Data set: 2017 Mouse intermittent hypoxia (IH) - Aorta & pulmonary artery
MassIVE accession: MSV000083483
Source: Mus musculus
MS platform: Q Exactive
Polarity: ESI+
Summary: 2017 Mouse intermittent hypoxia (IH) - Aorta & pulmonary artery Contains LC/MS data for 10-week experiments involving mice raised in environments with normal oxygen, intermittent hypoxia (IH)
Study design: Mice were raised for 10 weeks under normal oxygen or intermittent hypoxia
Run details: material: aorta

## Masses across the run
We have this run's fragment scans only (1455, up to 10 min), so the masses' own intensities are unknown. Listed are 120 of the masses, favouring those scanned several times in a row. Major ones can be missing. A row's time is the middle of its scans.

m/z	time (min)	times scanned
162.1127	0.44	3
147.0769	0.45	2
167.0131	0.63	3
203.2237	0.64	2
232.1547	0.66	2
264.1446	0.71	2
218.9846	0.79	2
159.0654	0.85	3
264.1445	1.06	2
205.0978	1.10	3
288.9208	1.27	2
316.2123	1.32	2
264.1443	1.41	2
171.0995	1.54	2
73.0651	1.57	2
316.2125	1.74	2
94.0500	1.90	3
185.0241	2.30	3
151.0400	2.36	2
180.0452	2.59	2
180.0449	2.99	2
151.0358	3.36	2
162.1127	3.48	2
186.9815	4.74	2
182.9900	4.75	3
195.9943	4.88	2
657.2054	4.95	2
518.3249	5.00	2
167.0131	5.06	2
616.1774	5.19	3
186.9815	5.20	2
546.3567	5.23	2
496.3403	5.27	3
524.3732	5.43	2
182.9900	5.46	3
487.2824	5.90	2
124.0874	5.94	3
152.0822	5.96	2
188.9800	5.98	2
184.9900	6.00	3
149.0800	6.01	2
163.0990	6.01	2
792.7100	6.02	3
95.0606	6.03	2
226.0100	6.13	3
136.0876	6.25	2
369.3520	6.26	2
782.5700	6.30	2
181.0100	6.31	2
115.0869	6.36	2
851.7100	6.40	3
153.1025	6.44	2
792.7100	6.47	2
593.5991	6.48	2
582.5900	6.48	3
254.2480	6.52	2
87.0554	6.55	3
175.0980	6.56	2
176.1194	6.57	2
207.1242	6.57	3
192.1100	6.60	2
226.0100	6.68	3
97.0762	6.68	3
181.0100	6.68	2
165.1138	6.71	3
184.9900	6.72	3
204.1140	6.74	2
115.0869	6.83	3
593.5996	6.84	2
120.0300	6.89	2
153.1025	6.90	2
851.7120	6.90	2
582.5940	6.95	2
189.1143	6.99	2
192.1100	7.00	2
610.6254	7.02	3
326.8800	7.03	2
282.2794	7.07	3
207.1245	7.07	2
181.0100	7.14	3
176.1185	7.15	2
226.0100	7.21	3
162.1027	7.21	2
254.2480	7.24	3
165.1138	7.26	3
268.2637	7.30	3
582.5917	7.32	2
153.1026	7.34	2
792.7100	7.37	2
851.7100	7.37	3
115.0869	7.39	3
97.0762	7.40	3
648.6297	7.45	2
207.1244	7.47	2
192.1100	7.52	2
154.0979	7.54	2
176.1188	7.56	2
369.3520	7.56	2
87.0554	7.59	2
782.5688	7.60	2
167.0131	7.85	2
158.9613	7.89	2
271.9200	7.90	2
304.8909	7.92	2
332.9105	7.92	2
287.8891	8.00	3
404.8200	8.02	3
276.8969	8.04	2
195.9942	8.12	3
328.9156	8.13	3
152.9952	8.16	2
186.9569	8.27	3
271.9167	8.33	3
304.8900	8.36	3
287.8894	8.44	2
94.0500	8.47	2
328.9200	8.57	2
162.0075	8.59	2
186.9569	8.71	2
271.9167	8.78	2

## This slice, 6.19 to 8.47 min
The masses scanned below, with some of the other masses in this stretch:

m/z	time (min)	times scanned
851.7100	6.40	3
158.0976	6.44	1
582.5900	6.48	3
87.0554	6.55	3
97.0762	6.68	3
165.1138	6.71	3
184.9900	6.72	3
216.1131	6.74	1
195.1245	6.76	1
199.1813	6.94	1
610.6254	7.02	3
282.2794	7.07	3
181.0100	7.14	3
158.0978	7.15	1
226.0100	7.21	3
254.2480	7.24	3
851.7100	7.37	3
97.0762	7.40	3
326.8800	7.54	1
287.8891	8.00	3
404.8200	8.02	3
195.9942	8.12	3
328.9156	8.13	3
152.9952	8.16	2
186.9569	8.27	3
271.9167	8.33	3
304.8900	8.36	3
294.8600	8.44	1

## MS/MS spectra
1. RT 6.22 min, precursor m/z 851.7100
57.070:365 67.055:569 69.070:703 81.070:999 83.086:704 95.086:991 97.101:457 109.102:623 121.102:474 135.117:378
Low-mass fragments fit 135.117 C10H15+, 121.102 C9H13+, 109.102 C8H13+, 97.101 C7H13+, 95.086 C7H11+, 83.086 C6H11+, 81.070 C6H9+, 69.070 C5H9+, 67.055 C5H7+, 57.070 C4H9+.

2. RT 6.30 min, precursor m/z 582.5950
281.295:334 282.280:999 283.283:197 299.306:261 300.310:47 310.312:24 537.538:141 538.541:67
Likely N-[2-(hexadecanoylamino)ethyl]octadecanamide, CCCCCCCCCCCCCCCCCC(=O)NCCNC(=O)CCCCCCCCCCCCCCC or a close isomer (C36H72N2O2, [M+NH4]+).
Fragment ions: 281.295: C18H37N2+ | 282.280: C18H36NO+ | 299.306: C18H39N2O+ | 537.538: C34H69N2O2+

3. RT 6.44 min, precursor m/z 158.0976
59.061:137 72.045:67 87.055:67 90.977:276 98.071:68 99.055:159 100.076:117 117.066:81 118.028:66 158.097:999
Unassigned.

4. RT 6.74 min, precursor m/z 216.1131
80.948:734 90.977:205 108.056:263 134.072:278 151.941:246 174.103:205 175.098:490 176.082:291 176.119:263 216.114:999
Neutral losses: C2H2O to 174.103. Low-mass fragments fit 134.072 C7H8N3+, 108.056 C5H6N3+.

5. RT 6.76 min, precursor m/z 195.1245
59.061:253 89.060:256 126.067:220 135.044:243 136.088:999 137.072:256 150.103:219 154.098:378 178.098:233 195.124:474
Best ion formula, uncertain: C9H15N4O+. A better scan would help confirm this.
Fragment ions: 59.061: C2H7N2+ | 126.067: C5H8N3O+ | 136.088: C7H10N3+ | 137.072: C7H9N2O+ | 150.103: C8H12N3+ | 154.098: C7H12N3O+ | 178.098: C9H12N3O+ | 195.124: precursor

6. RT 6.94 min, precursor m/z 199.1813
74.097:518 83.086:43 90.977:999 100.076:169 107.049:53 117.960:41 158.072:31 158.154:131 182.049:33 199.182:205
Best ion formula, uncertain: C11H23N2O+.

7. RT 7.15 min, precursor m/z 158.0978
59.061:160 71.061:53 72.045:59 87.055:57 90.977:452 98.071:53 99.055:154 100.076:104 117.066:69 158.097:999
No annotation.

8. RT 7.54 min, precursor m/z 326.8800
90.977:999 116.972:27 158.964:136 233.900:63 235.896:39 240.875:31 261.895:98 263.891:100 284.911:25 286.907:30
Reads as inorganic or metal-containing ion.

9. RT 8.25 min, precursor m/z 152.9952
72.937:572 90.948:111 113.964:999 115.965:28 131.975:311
Reads as inorganic or metal-containing ion.

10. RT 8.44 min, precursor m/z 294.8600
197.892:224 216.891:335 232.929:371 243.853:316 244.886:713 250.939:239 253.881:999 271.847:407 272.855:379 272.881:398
Reads as inorganic or metal-containing ion.

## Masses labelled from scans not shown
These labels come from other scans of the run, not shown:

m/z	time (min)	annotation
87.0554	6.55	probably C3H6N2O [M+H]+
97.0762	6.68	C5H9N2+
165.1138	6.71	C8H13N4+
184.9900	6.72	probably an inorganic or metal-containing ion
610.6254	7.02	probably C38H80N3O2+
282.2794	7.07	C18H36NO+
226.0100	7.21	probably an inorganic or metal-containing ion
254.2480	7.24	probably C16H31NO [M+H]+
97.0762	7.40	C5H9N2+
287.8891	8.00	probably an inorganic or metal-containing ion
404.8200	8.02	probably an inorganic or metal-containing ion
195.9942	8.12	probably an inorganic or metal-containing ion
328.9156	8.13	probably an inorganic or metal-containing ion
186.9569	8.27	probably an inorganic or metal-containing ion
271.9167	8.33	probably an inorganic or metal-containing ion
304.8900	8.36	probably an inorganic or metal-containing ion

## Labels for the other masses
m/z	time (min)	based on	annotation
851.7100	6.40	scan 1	unassigned
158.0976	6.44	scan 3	unassigned
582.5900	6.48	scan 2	likely N-[2-(hexadecanoylamino)ethyl]octadecanamide or an isomer, C36H72N2O2 [M+NH4]+, usually a lab contaminant
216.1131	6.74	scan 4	unassigned
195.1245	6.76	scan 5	tentatively C9H15N4O+
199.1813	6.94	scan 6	tentatively C11H23N2O+
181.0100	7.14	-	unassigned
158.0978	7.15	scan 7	unassigned
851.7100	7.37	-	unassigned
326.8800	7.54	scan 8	probably an inorganic or metal-containing ion
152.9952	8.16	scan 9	probably an inorganic or metal-containing ion
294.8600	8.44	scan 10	probably an inorganic or metal-containing ion